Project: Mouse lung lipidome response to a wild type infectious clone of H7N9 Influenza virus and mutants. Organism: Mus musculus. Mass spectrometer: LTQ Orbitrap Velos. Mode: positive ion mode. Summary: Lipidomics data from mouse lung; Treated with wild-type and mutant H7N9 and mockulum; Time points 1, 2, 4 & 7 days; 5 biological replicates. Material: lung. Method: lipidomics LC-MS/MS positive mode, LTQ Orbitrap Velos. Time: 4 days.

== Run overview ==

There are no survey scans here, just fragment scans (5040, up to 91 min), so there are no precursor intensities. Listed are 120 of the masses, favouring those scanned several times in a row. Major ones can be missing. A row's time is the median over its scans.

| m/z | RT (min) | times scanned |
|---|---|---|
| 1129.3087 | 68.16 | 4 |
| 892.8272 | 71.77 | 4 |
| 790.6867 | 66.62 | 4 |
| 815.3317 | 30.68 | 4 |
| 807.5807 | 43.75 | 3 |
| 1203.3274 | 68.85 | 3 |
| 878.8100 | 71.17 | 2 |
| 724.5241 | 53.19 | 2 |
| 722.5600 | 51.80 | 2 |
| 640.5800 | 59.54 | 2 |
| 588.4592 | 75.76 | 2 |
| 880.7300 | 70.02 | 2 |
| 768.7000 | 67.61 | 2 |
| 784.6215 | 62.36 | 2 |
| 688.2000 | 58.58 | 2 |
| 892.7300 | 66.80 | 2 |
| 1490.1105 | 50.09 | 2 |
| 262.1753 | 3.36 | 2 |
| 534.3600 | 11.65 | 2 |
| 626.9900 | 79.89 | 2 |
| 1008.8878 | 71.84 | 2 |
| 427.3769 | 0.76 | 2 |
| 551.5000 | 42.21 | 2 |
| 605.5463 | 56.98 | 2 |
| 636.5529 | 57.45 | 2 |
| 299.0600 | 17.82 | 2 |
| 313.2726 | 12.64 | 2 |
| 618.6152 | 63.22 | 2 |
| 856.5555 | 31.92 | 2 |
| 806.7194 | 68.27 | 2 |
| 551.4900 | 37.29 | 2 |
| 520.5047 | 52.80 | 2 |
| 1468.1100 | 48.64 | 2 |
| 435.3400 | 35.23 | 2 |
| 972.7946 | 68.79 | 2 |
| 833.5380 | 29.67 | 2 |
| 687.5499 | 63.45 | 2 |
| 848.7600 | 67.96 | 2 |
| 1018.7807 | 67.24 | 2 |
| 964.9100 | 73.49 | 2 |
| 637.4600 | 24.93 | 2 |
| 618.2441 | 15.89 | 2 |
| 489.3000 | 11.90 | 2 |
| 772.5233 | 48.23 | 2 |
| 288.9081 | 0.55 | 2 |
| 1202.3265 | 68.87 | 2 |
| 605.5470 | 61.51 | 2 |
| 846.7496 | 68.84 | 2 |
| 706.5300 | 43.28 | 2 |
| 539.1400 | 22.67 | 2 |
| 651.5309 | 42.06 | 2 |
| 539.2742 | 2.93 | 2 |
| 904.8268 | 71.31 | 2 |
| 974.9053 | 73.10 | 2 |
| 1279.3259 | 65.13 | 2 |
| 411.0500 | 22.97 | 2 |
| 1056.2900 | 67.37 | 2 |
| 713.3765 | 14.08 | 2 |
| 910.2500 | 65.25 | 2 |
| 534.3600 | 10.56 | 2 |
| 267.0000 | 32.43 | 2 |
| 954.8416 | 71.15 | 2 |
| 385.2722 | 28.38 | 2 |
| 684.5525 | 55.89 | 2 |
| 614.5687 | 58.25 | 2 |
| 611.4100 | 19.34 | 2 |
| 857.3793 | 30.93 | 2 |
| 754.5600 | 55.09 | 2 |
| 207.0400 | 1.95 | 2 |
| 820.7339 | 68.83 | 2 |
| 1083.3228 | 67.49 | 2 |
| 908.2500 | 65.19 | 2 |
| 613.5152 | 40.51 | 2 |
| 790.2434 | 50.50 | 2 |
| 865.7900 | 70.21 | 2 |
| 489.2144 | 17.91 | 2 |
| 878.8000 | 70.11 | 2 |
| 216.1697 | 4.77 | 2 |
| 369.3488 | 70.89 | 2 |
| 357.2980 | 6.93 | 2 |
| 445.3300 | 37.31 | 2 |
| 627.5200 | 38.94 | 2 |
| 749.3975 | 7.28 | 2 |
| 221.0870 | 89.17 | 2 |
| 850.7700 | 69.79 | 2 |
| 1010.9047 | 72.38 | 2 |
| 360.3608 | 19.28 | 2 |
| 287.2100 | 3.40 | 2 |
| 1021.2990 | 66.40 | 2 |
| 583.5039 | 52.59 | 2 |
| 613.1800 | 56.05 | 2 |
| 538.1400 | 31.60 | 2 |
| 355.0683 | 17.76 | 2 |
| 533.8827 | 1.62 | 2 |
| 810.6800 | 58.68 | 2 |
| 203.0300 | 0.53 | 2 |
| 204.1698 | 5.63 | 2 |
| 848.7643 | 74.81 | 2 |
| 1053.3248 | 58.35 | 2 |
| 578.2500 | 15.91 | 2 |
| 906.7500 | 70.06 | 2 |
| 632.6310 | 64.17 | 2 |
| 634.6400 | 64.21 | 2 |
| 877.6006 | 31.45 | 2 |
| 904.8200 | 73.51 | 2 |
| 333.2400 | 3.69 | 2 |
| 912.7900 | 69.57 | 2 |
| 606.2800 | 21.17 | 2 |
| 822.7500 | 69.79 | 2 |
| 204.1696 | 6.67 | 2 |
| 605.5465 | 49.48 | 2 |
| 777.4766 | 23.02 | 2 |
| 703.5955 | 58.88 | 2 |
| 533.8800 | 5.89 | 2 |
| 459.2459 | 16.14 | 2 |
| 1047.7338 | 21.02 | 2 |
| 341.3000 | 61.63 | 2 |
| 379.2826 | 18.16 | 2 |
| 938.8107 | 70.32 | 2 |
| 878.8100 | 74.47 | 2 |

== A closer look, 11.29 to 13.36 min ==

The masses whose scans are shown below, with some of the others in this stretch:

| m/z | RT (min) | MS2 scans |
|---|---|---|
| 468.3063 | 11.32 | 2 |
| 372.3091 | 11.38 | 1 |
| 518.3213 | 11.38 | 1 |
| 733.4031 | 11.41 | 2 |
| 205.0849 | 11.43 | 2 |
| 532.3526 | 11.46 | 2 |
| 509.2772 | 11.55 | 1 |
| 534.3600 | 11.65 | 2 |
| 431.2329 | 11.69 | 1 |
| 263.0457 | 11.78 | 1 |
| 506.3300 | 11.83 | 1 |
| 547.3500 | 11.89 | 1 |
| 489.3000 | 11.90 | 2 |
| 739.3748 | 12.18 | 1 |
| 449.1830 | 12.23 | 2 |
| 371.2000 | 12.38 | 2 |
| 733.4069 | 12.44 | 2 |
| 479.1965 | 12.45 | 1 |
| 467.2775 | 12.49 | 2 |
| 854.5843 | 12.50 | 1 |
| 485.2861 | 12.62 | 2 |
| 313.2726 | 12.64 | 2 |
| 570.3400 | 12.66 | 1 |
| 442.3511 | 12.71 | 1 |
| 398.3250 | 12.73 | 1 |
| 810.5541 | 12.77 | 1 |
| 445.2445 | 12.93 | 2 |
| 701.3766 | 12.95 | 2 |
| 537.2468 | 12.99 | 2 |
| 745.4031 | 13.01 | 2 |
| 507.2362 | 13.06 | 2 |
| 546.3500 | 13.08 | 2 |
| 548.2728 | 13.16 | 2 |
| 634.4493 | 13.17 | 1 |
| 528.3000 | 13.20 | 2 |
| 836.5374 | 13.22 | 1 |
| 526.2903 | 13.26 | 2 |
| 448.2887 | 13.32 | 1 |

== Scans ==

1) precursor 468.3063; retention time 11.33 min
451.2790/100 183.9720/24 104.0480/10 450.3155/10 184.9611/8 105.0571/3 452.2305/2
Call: Ion formula probably C22H47NO7P+. This scan alone may not settle the call.
Peaks:
451.2790 C22H44O7P+ (NH3 lost)

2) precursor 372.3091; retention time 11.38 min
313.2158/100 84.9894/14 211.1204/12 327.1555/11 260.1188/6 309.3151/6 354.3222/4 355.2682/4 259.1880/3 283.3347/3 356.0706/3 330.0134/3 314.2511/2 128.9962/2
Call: Ion formula probably C21H42NO4+. Some main peaks are unassigned, so the spectrum may be mixed.

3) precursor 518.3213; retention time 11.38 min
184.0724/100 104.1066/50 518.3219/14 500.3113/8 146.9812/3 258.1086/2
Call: Likely formula C26H48NO7P ([M+H]+, ion C26H49NO7P+). Likely class: Glycerophospholipids.
Peaks:
104.1066 C5H14NO+
184.0724 C5H15NO4P+
500.3113 C26H47NO6P+ (H2O lost)
518.3219 C26H49NO7P+ (precursor)

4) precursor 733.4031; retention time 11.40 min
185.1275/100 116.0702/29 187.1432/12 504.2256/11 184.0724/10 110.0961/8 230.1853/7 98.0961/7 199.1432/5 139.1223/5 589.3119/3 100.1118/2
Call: Fragments with one fitting formula: 116.0702 C5H10NO2+, 110.0961 C7H12N+, 98.0961 C6H12N+. Formula: undetermined. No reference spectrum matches.

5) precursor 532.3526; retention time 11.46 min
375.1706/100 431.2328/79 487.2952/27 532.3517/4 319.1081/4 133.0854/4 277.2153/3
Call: Mass differences fit C2H7N to 487.2952. Ranked ion formulas (unconfirmed): C31H51NO4P+, score 0.39. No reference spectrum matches.

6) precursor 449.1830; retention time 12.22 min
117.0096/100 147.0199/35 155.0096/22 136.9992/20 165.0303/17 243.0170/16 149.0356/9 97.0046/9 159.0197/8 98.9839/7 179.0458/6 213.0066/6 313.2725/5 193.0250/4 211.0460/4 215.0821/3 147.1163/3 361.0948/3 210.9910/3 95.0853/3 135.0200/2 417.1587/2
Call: Ion formula probably C20H35O7P2+.
Peaks:
97.0046 CH6O3P+
98.9839 H4O4P+
136.9992 C3H6O4P+
147.0199 C5H8O3P+
149.0356 C5H10O3P+
159.0197 C6H8O3P+
165.0303 C5H10O4P+
179.0458 C6H12O4P+
213.0066 C5H11O5P2+
243.0170 C6H13O6P2+

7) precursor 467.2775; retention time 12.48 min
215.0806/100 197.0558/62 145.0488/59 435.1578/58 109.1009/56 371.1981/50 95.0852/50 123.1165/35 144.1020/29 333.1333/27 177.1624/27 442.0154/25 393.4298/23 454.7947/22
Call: Fragments with one fitting formula: 144.1020 C7H14NO2+, 123.1165 C9H15+, 109.1009 C8H13+, 95.0852 C7H11+. Formula: undetermined. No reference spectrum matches.

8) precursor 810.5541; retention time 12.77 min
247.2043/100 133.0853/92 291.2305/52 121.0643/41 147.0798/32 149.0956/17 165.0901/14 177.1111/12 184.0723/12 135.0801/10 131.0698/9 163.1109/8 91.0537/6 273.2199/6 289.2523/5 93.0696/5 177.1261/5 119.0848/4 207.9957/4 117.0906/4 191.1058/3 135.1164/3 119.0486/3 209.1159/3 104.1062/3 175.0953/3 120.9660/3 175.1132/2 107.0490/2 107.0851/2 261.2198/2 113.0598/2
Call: Tentatively CCCCCCCCCc1ccc(OCCOCCOCCOCCOCCOCCOCCOCCOCCOCCOCCOCCOCCO)cc1 or a related isomer (C41H76O14, [M+NH4]+). Likely class: Phenol ethers.
Peaks:
91.0537 C7H7+
93.0696 C7H9+
119.0848 C9H11+
121.0643 C8H9O+
131.0698 C6H11O3+
133.0853 C6H13O3+
135.0801 C9H11O+
147.0798 C10H11O+
149.0956 C10H13O+
163.1109 C11H15O+
165.0901 C10H13O2+
177.1111 C8H17O4+
177.1261 C12H17O+
247.2043 C17H27O+
273.2199 C19H29O+
289.2523 C20H33O+
291.2305 C19H31O2+
Possible structures for C41H76O14 [M+NH4]+ (probability):
CCCCCCCCCc1ccc(OCCOCCOCCOCCOCCOCCOCCOCCOCCOCCOCCOCCOCCO)cc1 24%
CCC(C)CCC(CC)c1ccc(OCCOCCOCCOCCOCCOCCOCCOCCOCCOCCOCCOCCOCCO)cc1 6%
CCCCCCC(C)(C)c1ccc(OCCOCCOCCOCCOCCOCCOCCOCCOCCOCCOCCOCCOCCO)cc1 5%
CCCCCC(C)(CC)c1ccc(OCCOCCOCCOCCOCCOCCOCCOCCOCCOCCOCCOCCOCCO)cc1 4%
other 61%

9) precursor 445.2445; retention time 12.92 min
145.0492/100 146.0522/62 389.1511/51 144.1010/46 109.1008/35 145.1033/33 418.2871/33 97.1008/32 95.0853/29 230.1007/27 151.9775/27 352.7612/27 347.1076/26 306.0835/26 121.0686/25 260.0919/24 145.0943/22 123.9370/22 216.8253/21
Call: Fragments with one fitting formula: 109.1008 C8H13+, 97.1008 C7H13+, 95.0853 C7H11+. Formula: undetermined. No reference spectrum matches.

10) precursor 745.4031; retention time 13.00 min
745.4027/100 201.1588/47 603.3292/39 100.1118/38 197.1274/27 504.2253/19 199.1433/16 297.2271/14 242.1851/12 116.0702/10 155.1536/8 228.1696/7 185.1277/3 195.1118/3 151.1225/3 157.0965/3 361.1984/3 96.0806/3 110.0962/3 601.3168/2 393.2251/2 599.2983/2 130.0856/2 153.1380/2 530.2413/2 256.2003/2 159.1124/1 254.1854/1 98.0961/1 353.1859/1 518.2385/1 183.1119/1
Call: Fragments with one fitting formula: 157.0965 C7H13N2O2+, 155.1536 C9H19N2+, 151.1225 C9H15N2+, 116.0702 C5H10NO2+, 110.0962 C7H12N+, 100.1118 C6H14N+, 96.0806 C6H10N+. Formula: undetermined. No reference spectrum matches.

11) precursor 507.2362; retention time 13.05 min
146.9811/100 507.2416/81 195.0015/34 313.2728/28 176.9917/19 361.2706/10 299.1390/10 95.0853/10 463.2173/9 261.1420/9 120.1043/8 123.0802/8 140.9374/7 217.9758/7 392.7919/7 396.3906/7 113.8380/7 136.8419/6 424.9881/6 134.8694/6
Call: Fragments with one fitting formula: 123.0802 C8H11O+, 95.0853 C7H11+. Formula: undetermined. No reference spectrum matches.

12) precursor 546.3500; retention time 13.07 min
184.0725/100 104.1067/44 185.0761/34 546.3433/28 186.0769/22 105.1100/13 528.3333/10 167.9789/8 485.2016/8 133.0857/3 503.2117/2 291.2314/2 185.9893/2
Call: Level 3: LPC 20:3 | C28H52NO7P | [M+H]+. Double-bond position and branching are not determined.
Peaks:
104.1067 C5H14NO+
184.0725 C5H15NO4P+

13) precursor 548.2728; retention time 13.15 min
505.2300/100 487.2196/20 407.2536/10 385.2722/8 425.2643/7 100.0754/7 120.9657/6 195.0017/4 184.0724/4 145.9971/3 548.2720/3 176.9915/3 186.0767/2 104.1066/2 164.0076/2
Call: [M+Na]+ of LPE 22:6, C27H44NO7P.
Peaks:
100.0754 C5H10NO+
195.0017 C3H9NaO6P+
385.2722 C25H37O3+
407.2536 C25H36NaO3+
487.2196 C25H37NaO6P+ (C2H7NO lost)
505.2300 C25H39NaO7P+ (C2H5N lost)
548.2720 C27H44NNaO7P+ (precursor)

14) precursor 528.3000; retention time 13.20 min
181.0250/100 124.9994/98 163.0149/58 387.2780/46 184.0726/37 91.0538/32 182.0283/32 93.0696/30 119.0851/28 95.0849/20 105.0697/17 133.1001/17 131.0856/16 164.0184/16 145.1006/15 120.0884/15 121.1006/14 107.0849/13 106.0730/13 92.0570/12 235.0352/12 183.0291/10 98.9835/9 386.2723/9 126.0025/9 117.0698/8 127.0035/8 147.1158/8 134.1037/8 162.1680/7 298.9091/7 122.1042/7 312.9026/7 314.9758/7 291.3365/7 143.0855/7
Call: Fragments with one fitting formula: 147.1158 C11H15+, 145.1006 C11H13+, 143.0855 C11H11+, 133.1001 C10H13+, 131.0856 C10H11+, 121.1006 C9H13+, 119.0851 C9H11+, 117.0698 C9H9+, 107.0849 C8H11+, 105.0697 C8H9+, 95.0849 C7H11+, 93.0696 C7H9+, 91.0538 C7H7+. Formula: undetermined. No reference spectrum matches.

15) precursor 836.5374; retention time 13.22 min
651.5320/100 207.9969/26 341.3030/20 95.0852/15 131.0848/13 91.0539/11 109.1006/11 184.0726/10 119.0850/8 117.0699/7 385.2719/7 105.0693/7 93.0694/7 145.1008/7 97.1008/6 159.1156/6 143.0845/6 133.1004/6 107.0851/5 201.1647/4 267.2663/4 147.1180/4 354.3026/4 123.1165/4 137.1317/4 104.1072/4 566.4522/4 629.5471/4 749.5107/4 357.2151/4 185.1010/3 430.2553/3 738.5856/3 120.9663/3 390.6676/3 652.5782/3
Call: PS 40:6, C46H78NO10P, [M+H]+; phosphatidylserine by its class-specific fragments.
Peaks:
91.0539 C7H7+
93.0694 C7H9+
95.0852 C7H11+
97.1008 C7H13+
105.0693 C8H9+
107.0851 C8H11+
109.1006 C8H13+
117.0699 C9H9+
119.0850 C9H11+
131.0848 C10H11+
133.1004 C10H13+
143.0845 C11H11+
145.1008 C11H13+
159.1156 C12H15+
267.2663 C18H35O+
341.3030 C21H41O3+
385.2719 C25H37O3+

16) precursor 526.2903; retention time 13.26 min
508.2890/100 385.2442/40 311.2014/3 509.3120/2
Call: The ion is C27H45NO7P+. This scan alone may not settle the call. Some main peaks are unassigned, so the spectrum may be mixed.

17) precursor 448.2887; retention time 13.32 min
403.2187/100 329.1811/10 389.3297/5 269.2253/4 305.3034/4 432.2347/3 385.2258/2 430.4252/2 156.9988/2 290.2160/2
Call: Ranked ion formulas (unconfirmed): C22H42NO8+, score 0.37. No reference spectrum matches.

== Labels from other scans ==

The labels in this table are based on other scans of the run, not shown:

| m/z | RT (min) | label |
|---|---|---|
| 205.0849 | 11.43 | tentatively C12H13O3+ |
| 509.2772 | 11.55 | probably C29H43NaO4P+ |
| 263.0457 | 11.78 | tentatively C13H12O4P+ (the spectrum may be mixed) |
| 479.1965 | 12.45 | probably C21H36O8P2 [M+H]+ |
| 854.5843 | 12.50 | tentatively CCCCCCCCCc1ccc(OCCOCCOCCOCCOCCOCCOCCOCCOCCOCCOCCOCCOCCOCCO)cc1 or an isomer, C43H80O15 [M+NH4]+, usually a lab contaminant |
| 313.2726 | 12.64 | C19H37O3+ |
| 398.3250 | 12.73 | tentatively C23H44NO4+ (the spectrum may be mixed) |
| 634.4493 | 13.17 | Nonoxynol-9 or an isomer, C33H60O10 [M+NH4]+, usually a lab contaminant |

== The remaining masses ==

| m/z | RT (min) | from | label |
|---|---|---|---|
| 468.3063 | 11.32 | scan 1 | tentatively C22H47NO7P+ |
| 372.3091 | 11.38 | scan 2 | tentatively C21H42NO4+ (the spectrum may be mixed) |
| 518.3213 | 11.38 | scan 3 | probably C26H48NO7P [M+H]+ |
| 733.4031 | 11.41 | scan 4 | not assigned |
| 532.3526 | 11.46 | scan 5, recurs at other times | not assigned (perhaps background, or a peak's tail) |
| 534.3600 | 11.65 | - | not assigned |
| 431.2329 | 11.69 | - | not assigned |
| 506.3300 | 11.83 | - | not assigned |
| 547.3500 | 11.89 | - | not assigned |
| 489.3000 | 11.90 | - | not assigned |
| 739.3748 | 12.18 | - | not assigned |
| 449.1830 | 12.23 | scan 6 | tentatively C20H35O7P2+ |
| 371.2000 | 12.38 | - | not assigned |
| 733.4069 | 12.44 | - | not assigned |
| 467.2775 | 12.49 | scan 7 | not assigned |
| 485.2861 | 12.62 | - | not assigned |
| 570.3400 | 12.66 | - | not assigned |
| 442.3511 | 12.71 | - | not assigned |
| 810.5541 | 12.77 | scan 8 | tentatively CCCCCCCCCc1ccc(OCCOCCOCCOCCOCCOCCOCCOCCOCCOCCOCCOCCOCCO)cc1 or an isomer, C41H76O14 [M+NH4]+, usually a lab contaminant |
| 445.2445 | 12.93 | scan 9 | not assigned |
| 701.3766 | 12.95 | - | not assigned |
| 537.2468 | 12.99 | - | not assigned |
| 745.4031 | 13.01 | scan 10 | not assigned |
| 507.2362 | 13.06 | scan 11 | not assigned |
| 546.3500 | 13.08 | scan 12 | LPC 20:3, C28H52NO7P [M+H]+ |
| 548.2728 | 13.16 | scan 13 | LPE 22:6, C27H44NO7P [M+Na]+ |
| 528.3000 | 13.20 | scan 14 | not assigned |
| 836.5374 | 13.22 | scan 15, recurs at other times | PS 40:6, C46H78NO10P [M+H]+ (perhaps background, or a peak's tail) |
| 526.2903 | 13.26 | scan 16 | probably C27H45NO7P+ (the spectrum may be mixed) |
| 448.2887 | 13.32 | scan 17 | not assigned |